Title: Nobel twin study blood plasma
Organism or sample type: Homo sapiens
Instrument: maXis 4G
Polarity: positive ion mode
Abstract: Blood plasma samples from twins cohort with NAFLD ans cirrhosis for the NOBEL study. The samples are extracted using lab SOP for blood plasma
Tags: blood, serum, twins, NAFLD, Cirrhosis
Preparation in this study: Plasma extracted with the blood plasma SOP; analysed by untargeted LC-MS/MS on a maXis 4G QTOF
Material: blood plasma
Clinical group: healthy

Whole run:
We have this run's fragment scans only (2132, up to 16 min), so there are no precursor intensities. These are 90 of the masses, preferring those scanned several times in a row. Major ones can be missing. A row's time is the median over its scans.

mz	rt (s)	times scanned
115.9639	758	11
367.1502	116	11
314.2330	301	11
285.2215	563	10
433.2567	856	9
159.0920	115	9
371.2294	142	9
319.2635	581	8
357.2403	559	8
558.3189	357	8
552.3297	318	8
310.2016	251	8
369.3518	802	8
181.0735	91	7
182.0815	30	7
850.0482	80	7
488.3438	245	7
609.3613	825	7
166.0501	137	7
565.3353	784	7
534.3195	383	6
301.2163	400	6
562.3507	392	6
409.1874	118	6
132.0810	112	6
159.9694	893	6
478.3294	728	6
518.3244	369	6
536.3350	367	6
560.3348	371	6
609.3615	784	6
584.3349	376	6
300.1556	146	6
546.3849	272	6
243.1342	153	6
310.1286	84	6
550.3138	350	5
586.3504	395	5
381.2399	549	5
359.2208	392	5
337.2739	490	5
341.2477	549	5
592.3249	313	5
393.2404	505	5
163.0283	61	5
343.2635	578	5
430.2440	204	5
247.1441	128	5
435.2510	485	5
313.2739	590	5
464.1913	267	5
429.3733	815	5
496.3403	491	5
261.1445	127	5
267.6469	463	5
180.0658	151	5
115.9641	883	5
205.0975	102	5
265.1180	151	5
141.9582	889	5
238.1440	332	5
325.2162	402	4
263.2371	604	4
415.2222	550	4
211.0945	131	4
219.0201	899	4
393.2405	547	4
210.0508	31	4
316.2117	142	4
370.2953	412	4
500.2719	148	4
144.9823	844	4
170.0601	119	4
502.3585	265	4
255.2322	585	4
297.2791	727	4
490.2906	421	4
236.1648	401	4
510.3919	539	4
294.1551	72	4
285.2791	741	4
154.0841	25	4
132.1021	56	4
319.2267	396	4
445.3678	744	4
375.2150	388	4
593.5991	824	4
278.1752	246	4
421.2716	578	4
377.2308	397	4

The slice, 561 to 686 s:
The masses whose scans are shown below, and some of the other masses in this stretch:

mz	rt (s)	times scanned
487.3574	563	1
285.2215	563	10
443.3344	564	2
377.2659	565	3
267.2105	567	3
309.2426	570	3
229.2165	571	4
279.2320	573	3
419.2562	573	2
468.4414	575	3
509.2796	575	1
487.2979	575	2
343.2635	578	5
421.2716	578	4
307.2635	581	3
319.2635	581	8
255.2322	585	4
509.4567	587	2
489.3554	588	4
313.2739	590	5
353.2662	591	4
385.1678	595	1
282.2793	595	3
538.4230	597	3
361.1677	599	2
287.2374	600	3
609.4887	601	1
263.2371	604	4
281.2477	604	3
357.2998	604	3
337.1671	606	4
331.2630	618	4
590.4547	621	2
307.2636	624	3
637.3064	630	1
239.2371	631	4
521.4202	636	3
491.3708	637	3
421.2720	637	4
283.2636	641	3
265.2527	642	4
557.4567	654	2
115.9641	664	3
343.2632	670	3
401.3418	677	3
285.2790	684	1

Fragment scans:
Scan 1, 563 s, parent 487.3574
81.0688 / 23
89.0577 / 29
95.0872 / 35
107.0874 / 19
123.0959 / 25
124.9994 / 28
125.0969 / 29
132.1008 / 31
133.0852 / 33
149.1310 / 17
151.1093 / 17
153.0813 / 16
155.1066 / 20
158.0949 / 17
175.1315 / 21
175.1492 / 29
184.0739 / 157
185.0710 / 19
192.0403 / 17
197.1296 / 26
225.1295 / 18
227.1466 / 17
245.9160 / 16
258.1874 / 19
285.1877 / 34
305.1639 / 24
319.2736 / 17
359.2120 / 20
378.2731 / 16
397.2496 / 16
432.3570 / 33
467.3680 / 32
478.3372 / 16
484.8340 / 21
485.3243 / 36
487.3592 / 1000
Small ions: 155.1066 C9H15O2+.

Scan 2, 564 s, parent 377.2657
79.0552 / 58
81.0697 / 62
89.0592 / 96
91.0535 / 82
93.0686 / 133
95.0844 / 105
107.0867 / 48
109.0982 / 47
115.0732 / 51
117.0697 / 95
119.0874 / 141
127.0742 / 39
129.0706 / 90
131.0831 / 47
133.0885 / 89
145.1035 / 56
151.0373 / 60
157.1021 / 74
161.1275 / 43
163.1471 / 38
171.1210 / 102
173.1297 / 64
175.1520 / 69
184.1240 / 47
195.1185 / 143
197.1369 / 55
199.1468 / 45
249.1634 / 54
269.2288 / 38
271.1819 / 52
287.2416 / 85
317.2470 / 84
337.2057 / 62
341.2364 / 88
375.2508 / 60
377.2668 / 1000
The ion is C21H38NaO4+. This ion alone may not settle the call.

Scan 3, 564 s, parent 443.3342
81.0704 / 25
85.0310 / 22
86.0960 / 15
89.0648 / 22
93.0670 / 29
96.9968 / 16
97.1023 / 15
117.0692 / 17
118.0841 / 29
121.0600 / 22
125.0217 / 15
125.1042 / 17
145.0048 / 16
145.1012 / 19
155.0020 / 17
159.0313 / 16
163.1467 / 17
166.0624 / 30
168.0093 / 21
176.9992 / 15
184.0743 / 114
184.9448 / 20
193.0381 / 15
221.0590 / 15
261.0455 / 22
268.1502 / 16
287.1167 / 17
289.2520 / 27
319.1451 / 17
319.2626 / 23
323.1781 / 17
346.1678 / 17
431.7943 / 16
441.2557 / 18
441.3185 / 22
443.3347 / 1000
Small ions: 145.1012 C11H13+, 86.0960 C5H12N+, 81.0704 C6H9+.

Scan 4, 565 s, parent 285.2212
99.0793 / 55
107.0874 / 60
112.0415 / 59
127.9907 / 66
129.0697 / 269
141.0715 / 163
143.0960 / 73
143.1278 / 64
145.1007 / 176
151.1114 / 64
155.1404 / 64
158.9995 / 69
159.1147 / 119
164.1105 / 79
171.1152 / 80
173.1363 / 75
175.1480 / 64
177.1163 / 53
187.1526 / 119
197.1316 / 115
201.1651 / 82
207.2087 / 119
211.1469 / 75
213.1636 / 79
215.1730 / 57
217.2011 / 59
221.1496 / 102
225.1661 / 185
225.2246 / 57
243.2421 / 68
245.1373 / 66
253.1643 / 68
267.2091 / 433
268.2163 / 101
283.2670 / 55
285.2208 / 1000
Best ion formula, uncertain: C20H29O+.

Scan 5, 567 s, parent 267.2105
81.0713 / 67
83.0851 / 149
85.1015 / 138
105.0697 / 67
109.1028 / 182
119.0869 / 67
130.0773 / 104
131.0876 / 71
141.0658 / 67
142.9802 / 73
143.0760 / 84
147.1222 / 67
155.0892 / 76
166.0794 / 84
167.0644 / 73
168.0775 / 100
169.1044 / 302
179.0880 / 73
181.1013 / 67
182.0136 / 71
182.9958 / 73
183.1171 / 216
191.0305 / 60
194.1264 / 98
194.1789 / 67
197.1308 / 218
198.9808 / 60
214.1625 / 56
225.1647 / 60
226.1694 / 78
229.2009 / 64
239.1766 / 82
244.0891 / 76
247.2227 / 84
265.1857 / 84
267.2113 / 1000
Best ion formula, uncertain: C20H27+. This scan alone may not settle the call.

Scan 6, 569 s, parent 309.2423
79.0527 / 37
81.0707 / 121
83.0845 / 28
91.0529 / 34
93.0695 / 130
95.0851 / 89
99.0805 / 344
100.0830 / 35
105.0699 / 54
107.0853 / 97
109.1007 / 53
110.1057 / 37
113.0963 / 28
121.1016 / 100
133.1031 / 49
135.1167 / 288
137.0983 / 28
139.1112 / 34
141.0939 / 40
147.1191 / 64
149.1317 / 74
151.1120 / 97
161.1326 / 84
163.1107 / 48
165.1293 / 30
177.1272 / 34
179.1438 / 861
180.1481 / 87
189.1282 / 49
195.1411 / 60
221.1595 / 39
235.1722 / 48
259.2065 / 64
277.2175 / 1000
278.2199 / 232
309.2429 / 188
The ion is C19H33O3+. Estimated probability 1.00.
Fragment ions:
  81.0707 C6H9+
  93.0695 C7H9+
  95.0851 C7H11+
  99.0805 C6H11O+
  105.0699 C8H9+
  107.0853 C8H11+
  109.1007 C8H13+
  121.1016 C9H13+
  135.1167 C10H15+
  149.1317 C11H17+
  151.1120 C10H15O+
  161.1326 C12H17+
  179.1438 C12H19O+
  259.2065 C18H27O+
  309.2429 C19H33O3+ (precursor)

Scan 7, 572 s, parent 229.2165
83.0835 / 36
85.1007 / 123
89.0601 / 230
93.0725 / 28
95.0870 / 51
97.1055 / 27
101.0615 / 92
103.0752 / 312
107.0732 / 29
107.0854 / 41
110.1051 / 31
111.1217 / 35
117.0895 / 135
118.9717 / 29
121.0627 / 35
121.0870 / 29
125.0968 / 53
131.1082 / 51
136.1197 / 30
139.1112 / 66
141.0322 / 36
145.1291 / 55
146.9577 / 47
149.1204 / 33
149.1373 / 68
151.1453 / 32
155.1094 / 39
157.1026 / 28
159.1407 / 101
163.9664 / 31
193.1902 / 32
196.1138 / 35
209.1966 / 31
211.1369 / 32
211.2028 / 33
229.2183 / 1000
Small ions: 103.0752 C5H11O2+, 89.0601 C4H9O2+, 85.1007 C6H13+.

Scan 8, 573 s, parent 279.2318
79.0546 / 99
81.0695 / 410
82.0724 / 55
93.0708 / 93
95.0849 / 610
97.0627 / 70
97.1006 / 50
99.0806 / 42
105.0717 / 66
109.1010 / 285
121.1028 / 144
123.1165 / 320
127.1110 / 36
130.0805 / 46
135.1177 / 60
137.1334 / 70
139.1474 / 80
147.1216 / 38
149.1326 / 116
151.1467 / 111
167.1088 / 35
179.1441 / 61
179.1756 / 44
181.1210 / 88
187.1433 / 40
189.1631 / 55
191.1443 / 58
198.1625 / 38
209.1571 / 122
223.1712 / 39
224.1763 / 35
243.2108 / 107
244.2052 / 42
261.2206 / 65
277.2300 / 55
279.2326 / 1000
Likely the lipid FA 18:3 (C18H30O2, [M+H]+). Estimated probability 0.79.
Fragment ions:
  79.0546 C6H7+
  81.0695 C6H9+
  93.0708 C7H9+
  95.0849 C7H11+
  97.1006 C7H13+
  99.0806 C6H11O+
  109.1010 C8H13+
  123.1165 C9H15+
  127.1110 C8H15O+
  135.1177 C10H15+
  137.1334 C10H17+
  139.1474 C10H19+
  149.1326 C11H17+
  189.1631 C14H21+
  243.2108 C18H27+
  261.2206 C18H29O+
  279.2326 C18H31O2+ (precursor)

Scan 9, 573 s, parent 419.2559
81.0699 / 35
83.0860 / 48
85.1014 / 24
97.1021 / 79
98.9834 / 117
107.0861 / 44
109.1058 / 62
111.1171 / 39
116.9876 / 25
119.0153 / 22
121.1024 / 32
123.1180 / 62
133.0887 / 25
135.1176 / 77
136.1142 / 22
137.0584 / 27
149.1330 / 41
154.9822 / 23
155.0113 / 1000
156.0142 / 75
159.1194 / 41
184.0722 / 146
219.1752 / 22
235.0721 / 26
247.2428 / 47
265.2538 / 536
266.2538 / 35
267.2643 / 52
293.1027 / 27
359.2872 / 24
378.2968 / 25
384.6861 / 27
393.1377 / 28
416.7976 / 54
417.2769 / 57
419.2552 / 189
Best ion formula, uncertain: C26H36NaO3+. This ion alone may not settle the call. Estimated probability 0.64.
Fragment ions:
  83.0860 C6H11+
  97.1021 C7H13+
  107.0861 C8H11+
  135.1176 C10H15+
  149.1330 C11H17+
  247.2428 C18H31+
  265.2538 C18H33O+
  419.2552 C26H36NaO3+ (precursor)

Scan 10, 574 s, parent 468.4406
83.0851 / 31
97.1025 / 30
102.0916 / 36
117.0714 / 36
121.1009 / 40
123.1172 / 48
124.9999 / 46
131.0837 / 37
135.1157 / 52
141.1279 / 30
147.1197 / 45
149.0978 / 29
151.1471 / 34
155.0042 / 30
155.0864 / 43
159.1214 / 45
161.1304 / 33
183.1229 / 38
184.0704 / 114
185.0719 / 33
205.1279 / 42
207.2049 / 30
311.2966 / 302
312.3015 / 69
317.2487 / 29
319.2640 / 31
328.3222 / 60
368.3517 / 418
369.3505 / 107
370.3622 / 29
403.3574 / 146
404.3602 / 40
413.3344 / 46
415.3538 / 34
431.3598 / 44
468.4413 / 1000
Best ion formula, uncertain: C29H58NO3+.

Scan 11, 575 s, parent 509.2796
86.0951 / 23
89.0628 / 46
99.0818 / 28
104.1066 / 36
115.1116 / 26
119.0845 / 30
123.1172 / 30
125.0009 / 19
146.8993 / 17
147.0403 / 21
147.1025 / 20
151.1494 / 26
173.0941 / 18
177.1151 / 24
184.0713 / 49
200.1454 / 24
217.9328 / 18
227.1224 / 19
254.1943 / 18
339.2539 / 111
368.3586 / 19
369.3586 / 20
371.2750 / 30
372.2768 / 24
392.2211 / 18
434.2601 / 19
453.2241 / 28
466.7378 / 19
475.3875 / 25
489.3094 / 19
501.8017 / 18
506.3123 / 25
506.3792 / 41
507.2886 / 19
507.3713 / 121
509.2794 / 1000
Small ions: 123.1172 C9H15+, 115.1116 C7H15O+, 104.1066 C5H14NO+.

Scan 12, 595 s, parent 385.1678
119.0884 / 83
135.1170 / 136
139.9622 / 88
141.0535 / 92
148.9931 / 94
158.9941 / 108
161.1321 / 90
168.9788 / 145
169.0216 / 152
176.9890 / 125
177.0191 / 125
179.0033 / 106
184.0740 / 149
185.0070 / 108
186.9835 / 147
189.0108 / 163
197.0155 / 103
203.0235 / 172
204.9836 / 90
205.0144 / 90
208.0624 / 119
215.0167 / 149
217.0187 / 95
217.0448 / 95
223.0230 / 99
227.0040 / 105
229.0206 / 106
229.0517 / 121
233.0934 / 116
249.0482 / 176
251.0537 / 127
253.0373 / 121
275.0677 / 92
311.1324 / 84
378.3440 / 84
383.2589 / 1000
Small ions: 161.1321 C12H17+, 135.1170 C10H15+.

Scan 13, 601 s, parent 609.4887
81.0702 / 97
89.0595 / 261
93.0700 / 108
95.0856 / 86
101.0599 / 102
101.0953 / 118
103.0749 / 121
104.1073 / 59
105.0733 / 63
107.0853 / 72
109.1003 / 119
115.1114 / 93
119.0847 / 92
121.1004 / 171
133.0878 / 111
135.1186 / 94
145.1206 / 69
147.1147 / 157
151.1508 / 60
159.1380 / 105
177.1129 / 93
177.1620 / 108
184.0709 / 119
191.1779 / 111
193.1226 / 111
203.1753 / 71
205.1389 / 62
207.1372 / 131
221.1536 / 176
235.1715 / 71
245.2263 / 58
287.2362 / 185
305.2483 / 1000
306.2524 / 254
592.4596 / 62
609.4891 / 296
The ion is C40H65O4+. Estimated probability 1.00.
Fragment ions:
  81.0702 C6H9+
  93.0700 C7H9+
  95.0856 C7H11+
  101.0599 C5H9O2+
  101.0953 C6H13O+
  103.0749 C5H11O2+
  107.0853 C8H11+
  109.1003 C8H13+
  115.1114 C7H15O+
  119.0847 C9H11+
  121.1004 C9H13+
  159.1380 C9H19O2+
  193.1226 C12H17O2+
  207.1372 C13H19O2+
  221.1536 C14H21O2+
  245.2263 C18H29+
  287.2362 C20H31O+
  305.2483 C20H33O2+
  609.4891 C40H65O4+ (precursor)

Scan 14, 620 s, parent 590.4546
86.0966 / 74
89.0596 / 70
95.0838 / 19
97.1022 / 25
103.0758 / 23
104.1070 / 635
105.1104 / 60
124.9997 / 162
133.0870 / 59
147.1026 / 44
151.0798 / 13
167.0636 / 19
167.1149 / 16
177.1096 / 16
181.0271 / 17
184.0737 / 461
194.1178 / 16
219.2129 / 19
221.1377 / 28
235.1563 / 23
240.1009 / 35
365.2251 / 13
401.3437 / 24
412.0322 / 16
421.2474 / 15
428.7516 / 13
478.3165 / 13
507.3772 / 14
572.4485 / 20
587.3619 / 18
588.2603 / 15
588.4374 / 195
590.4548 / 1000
The ion is C32H65NO6P+. Estimated probability 0.99. Class: Glycerophospholipids.
Fragment ions:
  86.0966 C5H12N+
  104.1070 C5H14NO+
  124.9997 C2H6O4P+
  147.1026 C7H15O3+
  184.0737 C5H15NO4P+
  590.4548 C32H65NO6P+ (precursor)

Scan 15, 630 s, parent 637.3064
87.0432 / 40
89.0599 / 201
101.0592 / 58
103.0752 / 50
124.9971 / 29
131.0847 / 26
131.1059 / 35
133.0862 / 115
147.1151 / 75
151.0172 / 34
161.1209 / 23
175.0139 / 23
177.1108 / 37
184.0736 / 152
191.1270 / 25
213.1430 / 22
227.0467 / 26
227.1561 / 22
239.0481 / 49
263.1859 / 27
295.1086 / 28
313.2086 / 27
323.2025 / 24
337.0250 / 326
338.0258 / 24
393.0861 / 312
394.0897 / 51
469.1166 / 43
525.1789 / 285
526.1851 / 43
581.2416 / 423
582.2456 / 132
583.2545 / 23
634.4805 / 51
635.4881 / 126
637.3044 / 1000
Small ions: 133.0862 C6H13O3+, 103.0752 C5H11O2+, 89.0599 C4H9O2+.

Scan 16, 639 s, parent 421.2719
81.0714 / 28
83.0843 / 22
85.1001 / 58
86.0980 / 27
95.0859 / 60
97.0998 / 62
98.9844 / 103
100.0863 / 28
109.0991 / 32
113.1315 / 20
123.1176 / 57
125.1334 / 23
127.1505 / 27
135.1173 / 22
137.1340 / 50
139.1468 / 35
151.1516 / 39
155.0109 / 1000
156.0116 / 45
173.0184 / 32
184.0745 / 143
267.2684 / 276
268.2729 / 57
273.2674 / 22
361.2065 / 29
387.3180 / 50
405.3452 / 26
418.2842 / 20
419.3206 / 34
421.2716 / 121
Small ions: 95.0859 C7H11+. Candidate ion formulas, none certain: C21H42O6P+ 0.20.

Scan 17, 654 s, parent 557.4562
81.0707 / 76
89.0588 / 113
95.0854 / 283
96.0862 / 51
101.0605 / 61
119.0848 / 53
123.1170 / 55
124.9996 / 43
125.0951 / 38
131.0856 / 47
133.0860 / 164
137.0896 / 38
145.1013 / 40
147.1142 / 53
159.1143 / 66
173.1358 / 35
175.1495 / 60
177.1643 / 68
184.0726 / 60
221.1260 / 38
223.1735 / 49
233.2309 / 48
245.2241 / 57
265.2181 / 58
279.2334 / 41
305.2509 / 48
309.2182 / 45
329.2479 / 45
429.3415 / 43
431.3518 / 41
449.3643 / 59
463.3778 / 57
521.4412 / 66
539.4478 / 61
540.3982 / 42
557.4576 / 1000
The ion is C36H61O4+. Estimated probability 0.92.
Fragment ions:
  81.0707 C6H9+
  95.0854 C7H11+
  101.0605 C5H9O2+
  119.0848 C9H11+
  123.1170 C9H15+
  131.0856 C10H11+
  145.1013 C11H13+
  177.1643 C13H21+
  329.2479 C22H33O2+
  431.3518 C28H47O3+
  449.3643 C28H49O4+
  463.3778 C29H51O4+
  539.4478 C36H59O3+
  557.4576 C36H61O4+ (precursor)

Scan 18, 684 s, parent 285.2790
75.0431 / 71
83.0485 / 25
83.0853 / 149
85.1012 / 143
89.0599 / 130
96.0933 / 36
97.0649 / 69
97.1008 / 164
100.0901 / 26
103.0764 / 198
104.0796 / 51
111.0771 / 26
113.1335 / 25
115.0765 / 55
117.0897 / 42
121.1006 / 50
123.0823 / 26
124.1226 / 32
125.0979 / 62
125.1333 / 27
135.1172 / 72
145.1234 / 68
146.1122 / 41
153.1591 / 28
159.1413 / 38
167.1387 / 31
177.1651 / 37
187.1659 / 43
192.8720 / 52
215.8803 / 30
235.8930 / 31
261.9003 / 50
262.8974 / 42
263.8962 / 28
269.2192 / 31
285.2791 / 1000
The ion is C18H37O2+. Estimated probability 0.99. Class: Fatty Acyls.
Fragment ions:
  75.0431 C3H7O2+
  83.0485 C5H7O+
  83.0853 C6H11+
  85.1012 C6H13+
  97.0649 C6H9O+
  97.1008 C7H13+
  103.0764 C5H11O2+
  113.1335 C8H17+
  121.1006 C9H13+
  125.1333 C9H17+
  135.1172 C10H15+
  285.2791 C18H37O2+ (precursor)

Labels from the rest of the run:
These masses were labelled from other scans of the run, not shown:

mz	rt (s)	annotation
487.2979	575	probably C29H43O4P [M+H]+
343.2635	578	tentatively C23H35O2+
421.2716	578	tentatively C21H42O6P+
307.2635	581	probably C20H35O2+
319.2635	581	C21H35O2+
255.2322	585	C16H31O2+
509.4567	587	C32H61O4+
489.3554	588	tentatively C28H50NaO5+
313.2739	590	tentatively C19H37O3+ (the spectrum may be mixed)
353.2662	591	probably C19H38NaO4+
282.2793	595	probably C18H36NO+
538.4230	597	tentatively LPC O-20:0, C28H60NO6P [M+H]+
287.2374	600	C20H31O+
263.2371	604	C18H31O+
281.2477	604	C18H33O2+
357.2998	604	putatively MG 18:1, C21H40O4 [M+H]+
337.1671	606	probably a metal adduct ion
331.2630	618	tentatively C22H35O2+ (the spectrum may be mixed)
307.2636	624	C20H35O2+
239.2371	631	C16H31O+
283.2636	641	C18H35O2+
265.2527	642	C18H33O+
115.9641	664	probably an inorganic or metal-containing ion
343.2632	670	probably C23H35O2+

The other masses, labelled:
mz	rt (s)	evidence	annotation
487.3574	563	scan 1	unknown
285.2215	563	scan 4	tentatively C20H29O+
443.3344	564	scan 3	unknown
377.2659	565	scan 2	probably C21H38NaO4+
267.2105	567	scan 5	tentatively C20H27+
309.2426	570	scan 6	C19H33O3+
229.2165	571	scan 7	unknown
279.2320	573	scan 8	likely FA 18:3, C18H30O2 [M+H]+
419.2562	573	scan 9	tentatively C26H36NaO3+
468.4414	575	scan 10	tentatively C29H58NO3+
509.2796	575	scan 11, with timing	probably [M+Na]+ of the molecule that gives 487.2979 (C29H43O4P)
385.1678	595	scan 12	unknown
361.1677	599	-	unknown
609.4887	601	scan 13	C40H65O4+
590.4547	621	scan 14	C32H65NO6P+
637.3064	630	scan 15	unknown
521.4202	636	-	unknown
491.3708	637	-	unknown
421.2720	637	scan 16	unknown
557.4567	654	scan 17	C36H61O4+
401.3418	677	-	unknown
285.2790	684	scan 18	C18H37O2+

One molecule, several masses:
- At 575 s, 2 masses probably come from one molecule, C29H43O4P: 487.2979 [M+H]+ and 509.2796 [M+Na]+.